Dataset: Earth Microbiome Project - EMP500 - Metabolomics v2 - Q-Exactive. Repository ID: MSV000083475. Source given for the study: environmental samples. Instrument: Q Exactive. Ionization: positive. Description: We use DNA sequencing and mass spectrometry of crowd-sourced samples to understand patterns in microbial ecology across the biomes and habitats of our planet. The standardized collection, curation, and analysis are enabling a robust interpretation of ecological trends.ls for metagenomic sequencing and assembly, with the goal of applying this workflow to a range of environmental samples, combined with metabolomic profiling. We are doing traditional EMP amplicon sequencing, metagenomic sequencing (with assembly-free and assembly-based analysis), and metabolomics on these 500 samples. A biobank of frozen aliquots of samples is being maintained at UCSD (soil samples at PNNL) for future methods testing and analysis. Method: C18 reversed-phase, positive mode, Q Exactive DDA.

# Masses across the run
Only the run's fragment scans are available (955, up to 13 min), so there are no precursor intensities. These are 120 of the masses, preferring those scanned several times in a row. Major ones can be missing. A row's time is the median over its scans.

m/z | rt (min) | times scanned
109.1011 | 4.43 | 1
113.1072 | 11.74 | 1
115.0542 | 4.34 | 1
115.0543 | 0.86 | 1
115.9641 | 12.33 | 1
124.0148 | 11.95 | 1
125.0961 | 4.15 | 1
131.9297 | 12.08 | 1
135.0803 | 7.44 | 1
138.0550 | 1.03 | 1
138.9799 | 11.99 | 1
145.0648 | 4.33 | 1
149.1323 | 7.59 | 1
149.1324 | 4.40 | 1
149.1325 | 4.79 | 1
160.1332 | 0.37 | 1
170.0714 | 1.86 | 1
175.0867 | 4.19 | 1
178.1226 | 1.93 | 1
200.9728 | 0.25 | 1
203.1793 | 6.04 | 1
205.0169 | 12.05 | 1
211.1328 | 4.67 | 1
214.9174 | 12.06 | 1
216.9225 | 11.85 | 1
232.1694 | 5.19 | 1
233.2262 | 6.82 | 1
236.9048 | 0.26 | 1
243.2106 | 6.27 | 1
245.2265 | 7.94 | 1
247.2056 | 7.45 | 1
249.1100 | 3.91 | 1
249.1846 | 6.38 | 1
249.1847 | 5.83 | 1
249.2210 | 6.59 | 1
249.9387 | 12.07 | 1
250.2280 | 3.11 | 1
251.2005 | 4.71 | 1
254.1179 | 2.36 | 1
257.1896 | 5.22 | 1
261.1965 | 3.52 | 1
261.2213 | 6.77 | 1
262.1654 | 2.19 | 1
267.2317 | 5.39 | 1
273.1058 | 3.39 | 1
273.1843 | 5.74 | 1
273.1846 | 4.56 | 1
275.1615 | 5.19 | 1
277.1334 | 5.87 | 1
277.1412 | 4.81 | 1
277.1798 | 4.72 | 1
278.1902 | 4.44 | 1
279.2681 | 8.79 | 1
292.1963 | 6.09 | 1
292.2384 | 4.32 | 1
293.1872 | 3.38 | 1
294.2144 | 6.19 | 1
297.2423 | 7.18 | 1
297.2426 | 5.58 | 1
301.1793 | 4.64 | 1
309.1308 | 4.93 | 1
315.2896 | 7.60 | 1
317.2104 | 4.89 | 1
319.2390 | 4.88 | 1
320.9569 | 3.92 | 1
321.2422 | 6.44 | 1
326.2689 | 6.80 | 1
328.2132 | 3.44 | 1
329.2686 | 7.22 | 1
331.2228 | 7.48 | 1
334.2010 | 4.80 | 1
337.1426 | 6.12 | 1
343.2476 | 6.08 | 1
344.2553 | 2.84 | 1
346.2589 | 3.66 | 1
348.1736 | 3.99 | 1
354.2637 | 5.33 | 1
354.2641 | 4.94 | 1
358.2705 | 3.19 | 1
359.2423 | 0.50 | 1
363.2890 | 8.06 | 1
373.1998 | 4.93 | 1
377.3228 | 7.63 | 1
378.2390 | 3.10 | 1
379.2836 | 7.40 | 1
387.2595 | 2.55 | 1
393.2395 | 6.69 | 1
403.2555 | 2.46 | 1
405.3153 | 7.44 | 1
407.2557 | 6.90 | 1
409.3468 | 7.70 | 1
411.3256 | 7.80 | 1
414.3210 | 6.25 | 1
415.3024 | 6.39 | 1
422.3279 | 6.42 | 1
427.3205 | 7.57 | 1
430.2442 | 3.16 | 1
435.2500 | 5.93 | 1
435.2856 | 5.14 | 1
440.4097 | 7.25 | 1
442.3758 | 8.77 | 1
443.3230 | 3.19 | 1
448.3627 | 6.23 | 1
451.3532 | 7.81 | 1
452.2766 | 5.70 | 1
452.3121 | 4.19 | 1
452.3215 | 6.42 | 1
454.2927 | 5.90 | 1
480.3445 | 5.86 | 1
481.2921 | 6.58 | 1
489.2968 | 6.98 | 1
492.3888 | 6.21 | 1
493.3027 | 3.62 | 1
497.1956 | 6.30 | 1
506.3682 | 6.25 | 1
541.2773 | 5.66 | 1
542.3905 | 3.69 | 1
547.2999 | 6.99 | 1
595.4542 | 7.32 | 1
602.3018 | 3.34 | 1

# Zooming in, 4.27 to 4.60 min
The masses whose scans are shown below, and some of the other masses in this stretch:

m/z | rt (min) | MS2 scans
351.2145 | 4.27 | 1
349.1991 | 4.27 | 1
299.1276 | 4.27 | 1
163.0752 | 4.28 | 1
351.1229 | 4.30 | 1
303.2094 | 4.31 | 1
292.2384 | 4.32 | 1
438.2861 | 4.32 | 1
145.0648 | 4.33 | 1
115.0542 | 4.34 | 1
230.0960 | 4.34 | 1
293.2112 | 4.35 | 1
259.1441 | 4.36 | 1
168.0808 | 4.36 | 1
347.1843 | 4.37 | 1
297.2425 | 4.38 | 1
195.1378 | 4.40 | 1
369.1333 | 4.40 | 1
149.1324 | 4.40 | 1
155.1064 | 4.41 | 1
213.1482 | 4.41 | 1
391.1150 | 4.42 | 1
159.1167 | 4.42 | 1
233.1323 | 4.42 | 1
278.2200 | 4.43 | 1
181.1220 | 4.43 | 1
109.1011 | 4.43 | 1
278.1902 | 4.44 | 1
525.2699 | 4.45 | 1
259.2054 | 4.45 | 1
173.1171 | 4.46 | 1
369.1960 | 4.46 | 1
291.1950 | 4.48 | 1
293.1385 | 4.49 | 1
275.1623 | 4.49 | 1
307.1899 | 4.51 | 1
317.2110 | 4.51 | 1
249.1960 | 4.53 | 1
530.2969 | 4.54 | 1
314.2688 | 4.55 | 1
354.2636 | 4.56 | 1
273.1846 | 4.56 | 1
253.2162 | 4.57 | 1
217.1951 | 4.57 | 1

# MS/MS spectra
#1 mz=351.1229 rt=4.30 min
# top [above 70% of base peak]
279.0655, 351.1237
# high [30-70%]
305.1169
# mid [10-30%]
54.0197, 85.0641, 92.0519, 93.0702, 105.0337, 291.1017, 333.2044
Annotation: Ion formula C21H19O5+; adduct and structure open.
Assigned peaks: m/z 85.0641 C5H9O+; m/z 93.0702 C7H9+; m/z 105.0337 C7H5O+; m/z 279.0655 C17H11O4+; m/z 291.1017 C19H15O3+; m/z 305.1169 C20H17O3+; m/z 351.1237 C21H19O5+ (precursor)

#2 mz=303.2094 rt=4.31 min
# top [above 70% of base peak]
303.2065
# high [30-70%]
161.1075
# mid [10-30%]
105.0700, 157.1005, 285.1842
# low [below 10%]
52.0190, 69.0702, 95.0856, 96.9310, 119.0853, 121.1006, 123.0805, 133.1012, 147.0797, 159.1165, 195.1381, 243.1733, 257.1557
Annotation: Fragments with one fitting formula: 159.1165 C12H15+, 133.1012 C10H13+, 121.1006 C9H13+, 119.0853 C9H11+, 105.0700 C8H9+, 95.0856 C7H11+, 69.0702 C5H9+.

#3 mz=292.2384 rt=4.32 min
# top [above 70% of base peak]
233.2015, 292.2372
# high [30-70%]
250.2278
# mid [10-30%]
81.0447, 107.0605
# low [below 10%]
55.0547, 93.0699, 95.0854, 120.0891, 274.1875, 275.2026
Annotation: Best ion formula, uncertain: C17H30N3O+.
Assigned peaks: m/z 55.0547 C4H7+; m/z 81.0447 C4H5N2+; m/z 93.0699 C7H9+; m/z 95.0854 C7H11+; m/z 107.0605 C6H7N2+; m/z 233.2015 C15H25N2+; m/z 250.2278 C15H28N3+; m/z 292.2372 C17H30N3O+ (precursor)

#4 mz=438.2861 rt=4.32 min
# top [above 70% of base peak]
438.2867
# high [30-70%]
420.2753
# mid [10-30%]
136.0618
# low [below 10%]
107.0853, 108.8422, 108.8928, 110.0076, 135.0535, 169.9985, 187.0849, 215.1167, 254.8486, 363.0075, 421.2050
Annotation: Best ion formula, uncertain: C25H36N5O2+.
Assigned peaks: m/z 107.0853 C8H11+; m/z 136.0618 C5H6N5+; m/z 187.0849 C9H9N5+•; m/z 215.1167 C11H13N5+•; m/z 420.2753 C25H34N5O+; m/z 438.2867 C25H36N5O2+ (precursor)

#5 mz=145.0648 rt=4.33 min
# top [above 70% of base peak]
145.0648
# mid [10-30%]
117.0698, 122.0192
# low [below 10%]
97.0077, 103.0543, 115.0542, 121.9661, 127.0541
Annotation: Ion formula C10H9O+; adduct and structure open.
Assigned peaks: m/z 103.0543 C8H7+; m/z 115.0542 C9H7+; m/z 117.0698 C9H9+; m/z 127.0541 C10H7+; m/z 145.0648 C10H9O+ (precursor)

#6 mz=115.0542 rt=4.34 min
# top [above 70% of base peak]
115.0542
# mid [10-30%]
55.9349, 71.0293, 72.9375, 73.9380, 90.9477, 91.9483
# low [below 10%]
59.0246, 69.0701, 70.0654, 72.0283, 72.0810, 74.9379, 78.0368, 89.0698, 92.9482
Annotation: Likely inorganic or metal-containing ion. A better scan would help confirm this.

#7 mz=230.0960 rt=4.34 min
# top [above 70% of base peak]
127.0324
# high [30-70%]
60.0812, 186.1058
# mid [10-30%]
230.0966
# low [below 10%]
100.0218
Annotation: Ergothioneine, C9H15N3O2S, [M+H]+, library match (level 2). SMILES C[N+](C)(C)C(Cc1c[nH]c(=S)[nH]1)C(=O)[O-]. Belongs to Organic acids and derivatives / Carboxylic acids and derivatives.
Assigned peaks: m/z 60.0812 C3H10N+ protonated trimethylamine; m/z 100.0218 C4H6NS+; m/z 127.0324 C5H7N2S+; m/z 186.1058 C8H16N3S+; m/z 230.0966 C9H16N3O2S+ (precursor)

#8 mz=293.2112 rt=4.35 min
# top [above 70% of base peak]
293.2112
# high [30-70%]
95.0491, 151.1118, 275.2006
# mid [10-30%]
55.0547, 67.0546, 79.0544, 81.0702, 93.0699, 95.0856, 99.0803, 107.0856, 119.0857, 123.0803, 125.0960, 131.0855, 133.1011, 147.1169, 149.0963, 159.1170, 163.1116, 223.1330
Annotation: Ion formula C18H29O3+; adduct and structure open.
Assigned peaks: m/z 55.0547 C4H7+; m/z 67.0546 C5H7+; m/z 79.0544 C6H7+; m/z 81.0702 C6H9+; m/z 93.0699 C7H9+; m/z 95.0491 C6H7O+; m/z 95.0856 C7H11+; m/z 99.0803 C6H11O+; m/z 107.0856 C8H11+; m/z 119.0857 C9H11+; m/z 123.0803 C8H11O+; m/z 125.0960 C8H13O+; m/z 131.0855 C10H11+; m/z 133.1011 C10H13+; m/z 147.1169 C11H15+; m/z 149.0963 C10H13O+; m/z 151.1118 C10H15O+; m/z 159.1170 C12H15+; m/z 163.1116 C11H15O+; m/z 223.1330 C13H19O3+; m/z 275.2006 C18H27O2+; m/z 293.2112 C18H29O3+ (precursor)

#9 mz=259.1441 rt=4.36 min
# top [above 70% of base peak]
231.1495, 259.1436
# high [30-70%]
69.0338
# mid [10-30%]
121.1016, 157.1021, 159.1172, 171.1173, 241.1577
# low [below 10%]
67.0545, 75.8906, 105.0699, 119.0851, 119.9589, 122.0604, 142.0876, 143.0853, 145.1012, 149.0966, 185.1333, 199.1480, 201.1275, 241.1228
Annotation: Best ion formula, uncertain: C15H19N2O2+.
Assigned peaks: m/z 67.0545 C5H7+; m/z 69.0338 C4H5O+; m/z 105.0699 C8H9+; m/z 119.0851 C9H11+; m/z 121.1016 C9H13+; m/z 122.0604 C7H8NO+; m/z 143.0853 C11H11+; m/z 145.1012 C11H13+; m/z 149.0966 C10H13O+; m/z 157.1021 C12H13+; m/z 159.1172 C12H15+; m/z 171.1173 C13H15+; m/z 185.1333 C14H17+; m/z 201.1275 C14H17O+; m/z 231.1495 C14H19N2O+; m/z 259.1436 C15H19N2O2+ (precursor)

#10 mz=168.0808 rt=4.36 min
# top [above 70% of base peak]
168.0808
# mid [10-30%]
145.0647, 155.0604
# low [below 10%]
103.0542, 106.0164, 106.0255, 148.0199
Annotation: Best ion formula, uncertain: C12H10N+. Possibly formed in the source.

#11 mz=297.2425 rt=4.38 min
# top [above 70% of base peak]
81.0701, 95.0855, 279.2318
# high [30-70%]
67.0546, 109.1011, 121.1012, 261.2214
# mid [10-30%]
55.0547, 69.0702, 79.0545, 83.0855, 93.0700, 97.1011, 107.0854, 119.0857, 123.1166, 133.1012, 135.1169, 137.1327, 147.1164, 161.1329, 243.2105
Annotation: Tentatively the lipid FA 18:1;O2 (C18H34O4, [M+H-H2O]+).
Assigned peaks: m/z 55.0547 C4H7+; m/z 67.0546 C5H7+; m/z 69.0702 C5H9+; m/z 79.0545 C6H7+; m/z 81.0701 C6H9+; m/z 83.0855 C6H11+; m/z 93.0700 C7H9+; m/z 95.0855 C7H11+; m/z 97.1011 C7H13+; m/z 107.0854 C8H11+; m/z 109.1011 C8H13+; m/z 119.0857 C9H11+; m/z 121.1012 C9H13+; m/z 123.1166 C9H15+; m/z 133.1012 C10H13+; m/z 135.1169 C10H15+; m/z 137.1327 C10H17+; m/z 147.1164 C11H15+; m/z 161.1329 C12H17+; m/z 243.2105 C18H27+; m/z 261.2214 C18H29O+; m/z 279.2318 C18H31O2+

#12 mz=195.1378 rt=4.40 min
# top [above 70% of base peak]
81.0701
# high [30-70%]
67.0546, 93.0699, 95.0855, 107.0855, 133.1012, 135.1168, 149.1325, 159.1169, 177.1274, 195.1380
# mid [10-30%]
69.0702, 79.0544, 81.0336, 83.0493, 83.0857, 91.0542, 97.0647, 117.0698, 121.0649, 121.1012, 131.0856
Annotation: Ion formula C12H19O2+; adduct and structure open.
Assigned peaks: m/z 67.0546 C5H7+; m/z 69.0702 C5H9+; m/z 79.0544 C6H7+; m/z 81.0336 C5H5O+; m/z 81.0701 C6H9+; m/z 83.0493 C5H7O+; m/z 83.0857 C6H11+; m/z 91.0542 C7H7+; m/z 93.0699 C7H9+; m/z 95.0855 C7H11+; m/z 97.0647 C6H9O+; m/z 107.0855 C8H11+; m/z 117.0698 C9H9+; m/z 121.0649 C8H9O+; m/z 121.1012 C9H13+; m/z 131.0856 C10H11+; m/z 133.1012 C10H13+; m/z 135.1168 C10H15+; m/z 149.1325 C11H17+; m/z 159.1169 C12H15+; m/z 177.1274 C12H17O+; m/z 195.1380 C12H19O2+ (precursor)

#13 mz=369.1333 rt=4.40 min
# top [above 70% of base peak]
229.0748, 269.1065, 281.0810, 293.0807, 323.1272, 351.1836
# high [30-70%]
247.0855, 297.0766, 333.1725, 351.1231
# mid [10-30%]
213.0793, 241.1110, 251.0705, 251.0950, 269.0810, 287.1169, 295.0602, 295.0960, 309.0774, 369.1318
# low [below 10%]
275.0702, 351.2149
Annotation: Ion formula C21H21O6+; adduct and structure open.

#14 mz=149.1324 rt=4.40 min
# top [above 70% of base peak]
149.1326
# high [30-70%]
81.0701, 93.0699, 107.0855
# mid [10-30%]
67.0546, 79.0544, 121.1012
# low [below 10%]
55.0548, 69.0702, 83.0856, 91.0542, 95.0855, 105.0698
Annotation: Ion formula C11H17+; adduct and structure open.
Assigned peaks: m/z 55.0548 C4H7+; m/z 67.0546 C5H7+; m/z 69.0702 C5H9+; m/z 79.0544 C6H7+; m/z 81.0701 C6H9+; m/z 83.0856 C6H11+; m/z 91.0542 C7H7+; m/z 93.0699 C7H9+; m/z 95.0855 C7H11+; m/z 105.0698 C8H9+; m/z 107.0855 C8H11+; m/z 121.1012 C9H13+; m/z 149.1326 C11H17+ (precursor)

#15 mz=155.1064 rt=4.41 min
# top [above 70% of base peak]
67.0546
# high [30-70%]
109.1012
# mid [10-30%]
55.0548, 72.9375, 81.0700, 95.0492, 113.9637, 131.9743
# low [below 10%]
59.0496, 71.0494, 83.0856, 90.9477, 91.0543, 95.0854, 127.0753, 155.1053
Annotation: Ion C9H15O2+, likely [M+H]+ of C9H14O2; structure open.
Assigned peaks: m/z 55.0548 C4H7+; m/z 59.0496 C3H7O+; m/z 67.0546 C5H7+; m/z 71.0494 C4H7O+; m/z 81.0700 C6H9+; m/z 83.0856 C6H11+; m/z 91.0543 C7H7+; m/z 95.0492 C6H7O+; m/z 95.0854 C7H11+; m/z 109.1012 C8H13+; m/z 127.0753 C7H11O2+; m/z 155.1053 C9H15O2+ (precursor)

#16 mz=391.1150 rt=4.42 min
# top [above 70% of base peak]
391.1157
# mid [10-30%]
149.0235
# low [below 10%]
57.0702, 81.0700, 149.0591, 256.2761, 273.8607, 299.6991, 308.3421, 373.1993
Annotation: Ion formula C21H20NaO6+; adduct and structure open. Another ion of the same compound would help confirm this.
Assigned peaks: m/z 57.0702 C4H9+; m/z 81.0700 C6H9+; m/z 149.0235 C8H5O3+; m/z 149.0591 C9H9O2+; m/z 391.1157 C21H20NaO6+ (precursor)

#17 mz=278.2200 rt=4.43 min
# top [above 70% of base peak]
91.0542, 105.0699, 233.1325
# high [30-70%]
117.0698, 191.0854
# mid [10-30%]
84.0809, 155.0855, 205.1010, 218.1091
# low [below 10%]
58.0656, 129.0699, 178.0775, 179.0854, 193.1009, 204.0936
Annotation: Fragments with one fitting formula: 84.0809 C5H10N+, 58.0656 C3H8N+. Possible markers: 84.0809 (lysine or pipecolate immonium).

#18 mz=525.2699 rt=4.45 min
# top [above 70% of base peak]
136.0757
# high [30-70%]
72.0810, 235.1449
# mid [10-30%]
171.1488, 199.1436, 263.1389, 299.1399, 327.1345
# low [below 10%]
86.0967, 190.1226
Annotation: Fragments with one fitting formula: 171.1488 C9H19N2O+, 136.0757 C8H10NO+, 72.0810 C4H10N+. Possible markers: 136.0757 (tyrosine immonium).

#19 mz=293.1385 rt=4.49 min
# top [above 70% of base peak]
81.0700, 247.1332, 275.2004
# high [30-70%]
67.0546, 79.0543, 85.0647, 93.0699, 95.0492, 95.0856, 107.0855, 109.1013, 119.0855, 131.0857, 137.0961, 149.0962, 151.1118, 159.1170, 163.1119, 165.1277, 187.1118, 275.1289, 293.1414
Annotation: Best ion formula, uncertain: C16H21O5+. A better scan would help confirm this.
Assigned peaks: m/z 67.0546 C5H7+; m/z 79.0543 C6H7+; m/z 81.0700 C6H9+; m/z 85.0647 C5H9O+; m/z 93.0699 C7H9+; m/z 95.0492 C6H7O+; m/z 95.0856 C7H11+; m/z 107.0855 C8H11+; m/z 109.1013 C8H13+; m/z 119.0855 C9H11+; m/z 131.0857 C10H11+; m/z 137.0961 C9H13O+; m/z 149.0962 C10H13O+; m/z 151.1118 C10H15O+; m/z 159.1170 C12H15+; m/z 163.1119 C11H15O+; m/z 165.1277 C11H17O+; m/z 187.1118 C13H15O+; m/z 247.1332 C15H19O3+; m/z 293.1414 C16H21O5+ (precursor)

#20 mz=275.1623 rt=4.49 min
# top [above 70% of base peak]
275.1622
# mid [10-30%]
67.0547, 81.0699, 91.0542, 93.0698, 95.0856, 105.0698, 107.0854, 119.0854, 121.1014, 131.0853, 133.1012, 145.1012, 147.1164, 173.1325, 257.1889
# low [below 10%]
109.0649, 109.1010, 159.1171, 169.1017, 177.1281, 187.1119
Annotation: Best ion formula, uncertain: C15H24NaO3+.
Assigned peaks: m/z 67.0547 C5H7+; m/z 81.0699 C6H9+; m/z 91.0542 C7H7+; m/z 93.0698 C7H9+; m/z 95.0856 C7H11+; m/z 105.0698 C8H9+; m/z 107.0854 C8H11+; m/z 109.0649 C7H9O+; m/z 109.1010 C8H13+; m/z 119.0854 C9H11+; m/z 121.1014 C9H13+; m/z 131.0853 C10H11+; m/z 133.1012 C10H13+; m/z 145.1012 C11H13+; m/z 147.1164 C11H15+; m/z 159.1171 C12H15+; m/z 169.1017 C13H13+; m/z 173.1325 C13H17+; m/z 177.1281 C12H17O+; m/z 187.1119 C13H15O+; m/z 275.1622 C15H24NaO3+ (precursor)

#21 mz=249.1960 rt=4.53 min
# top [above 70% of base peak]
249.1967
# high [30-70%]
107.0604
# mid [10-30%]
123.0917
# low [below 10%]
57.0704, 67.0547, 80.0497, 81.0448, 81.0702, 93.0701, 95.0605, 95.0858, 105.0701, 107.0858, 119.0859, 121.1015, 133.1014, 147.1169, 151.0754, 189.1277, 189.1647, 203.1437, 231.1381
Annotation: Best ion formula, uncertain: C15H25N2O+.
Assigned peaks: m/z 57.0704 C4H9+; m/z 67.0547 C5H7+; m/z 80.0497 C5H6N+; m/z 81.0448 C4H5N2+; m/z 81.0702 C6H9+; m/z 93.0701 C7H9+; m/z 95.0605 C5H7N2+; m/z 95.0858 C7H11+; m/z 105.0701 C8H9+; m/z 107.0604 C6H7N2+; m/z 107.0858 C8H11+; m/z 119.0859 C9H11+; m/z 121.1015 C9H13+; m/z 123.0917 C7H11N2+; m/z 133.1014 C10H13+; m/z 147.1169 C11H15+; m/z 189.1277 C13H17O+; m/z 189.1647 C14H21+; m/z 203.1437 C14H19O+; m/z 249.1967 C15H25N2O+ (precursor)

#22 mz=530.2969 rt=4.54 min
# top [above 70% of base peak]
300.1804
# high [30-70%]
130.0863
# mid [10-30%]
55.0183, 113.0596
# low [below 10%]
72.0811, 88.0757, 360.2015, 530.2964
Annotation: Ranked ion formulas (unconfirmed): C26H44NO10+ 0.36. Fragments with one fitting formula: 130.0863 C6H12NO2+, 113.0596 C6H9O2+, 88.0757 C4H10NO+, 72.0811 C4H10N+, 55.0183 C3H3O+.

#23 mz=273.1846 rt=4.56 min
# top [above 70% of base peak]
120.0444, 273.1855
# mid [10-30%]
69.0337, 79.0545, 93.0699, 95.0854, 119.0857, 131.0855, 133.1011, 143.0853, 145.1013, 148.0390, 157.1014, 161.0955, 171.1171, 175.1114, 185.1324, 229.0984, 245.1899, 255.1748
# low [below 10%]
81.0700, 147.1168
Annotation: Ion formula C18H25O2+; adduct and structure open.
Assigned peaks: m/z 69.0337 C4H5O+; m/z 79.0545 C6H7+; m/z 81.0700 C6H9+; m/z 93.0699 C7H9+; m/z 95.0854 C7H11+; m/z 119.0857 C9H11+; m/z 131.0855 C10H11+; m/z 133.1011 C10H13+; m/z 143.0853 C11H11+; m/z 145.1013 C11H13+; m/z 147.1168 C11H15+; m/z 157.1014 C12H13+; m/z 161.0955 C11H13O+; m/z 171.1171 C13H15+; m/z 175.1114 C12H15O+; m/z 185.1324 C14H17+; m/z 245.1899 C17H25O+; m/z 255.1748 C18H23O+; m/z 273.1855 C18H25O2+ (precursor)

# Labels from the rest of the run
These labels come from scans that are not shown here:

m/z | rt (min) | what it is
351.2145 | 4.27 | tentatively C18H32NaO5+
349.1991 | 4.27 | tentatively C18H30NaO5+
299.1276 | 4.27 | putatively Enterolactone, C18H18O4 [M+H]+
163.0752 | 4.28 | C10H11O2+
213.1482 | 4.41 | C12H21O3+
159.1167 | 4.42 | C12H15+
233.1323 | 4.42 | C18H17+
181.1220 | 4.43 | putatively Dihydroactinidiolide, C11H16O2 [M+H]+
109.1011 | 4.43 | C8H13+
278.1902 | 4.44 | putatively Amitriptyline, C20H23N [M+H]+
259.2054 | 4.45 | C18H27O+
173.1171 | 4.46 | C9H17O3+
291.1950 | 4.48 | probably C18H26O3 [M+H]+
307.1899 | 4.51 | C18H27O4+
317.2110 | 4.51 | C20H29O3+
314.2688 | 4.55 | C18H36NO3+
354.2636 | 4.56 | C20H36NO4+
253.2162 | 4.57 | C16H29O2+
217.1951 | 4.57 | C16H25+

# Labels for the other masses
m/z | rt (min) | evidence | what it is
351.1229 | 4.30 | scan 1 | C21H19O5+
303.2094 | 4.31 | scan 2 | unlabelled
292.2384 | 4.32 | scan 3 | tentatively C17H30N3O+
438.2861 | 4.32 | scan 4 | tentatively C25H36N5O2+
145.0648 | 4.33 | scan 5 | C10H9O+
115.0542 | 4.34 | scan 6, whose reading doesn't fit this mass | unlabelled
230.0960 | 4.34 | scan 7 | putatively Ergothioneine, C9H15N3O2S [M+H]+
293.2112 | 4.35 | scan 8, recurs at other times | C18H29O3+ (perhaps background, or a peak's tail)
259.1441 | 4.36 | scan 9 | tentatively C15H19N2O2+
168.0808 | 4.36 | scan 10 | tentatively C12H10N+
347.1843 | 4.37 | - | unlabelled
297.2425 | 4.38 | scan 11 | tentatively FA 18:1;O2, C18H34O4 [M+H-H2O]+
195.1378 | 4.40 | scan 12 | C12H19O2+
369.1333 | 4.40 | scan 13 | probably C21H21O6+
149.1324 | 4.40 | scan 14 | C11H17+
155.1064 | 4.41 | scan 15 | probably C9H14O2 [M+H]+
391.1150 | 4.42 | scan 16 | probably C21H20NaO6+
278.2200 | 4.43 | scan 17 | unlabelled
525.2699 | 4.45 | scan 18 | unlabelled
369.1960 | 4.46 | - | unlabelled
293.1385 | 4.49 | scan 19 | tentatively C16H21O5+
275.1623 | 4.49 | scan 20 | tentatively C15H24NaO3+
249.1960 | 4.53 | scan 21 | tentatively C15H25N2O+
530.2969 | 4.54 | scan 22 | unlabelled
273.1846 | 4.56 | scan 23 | C18H25O2+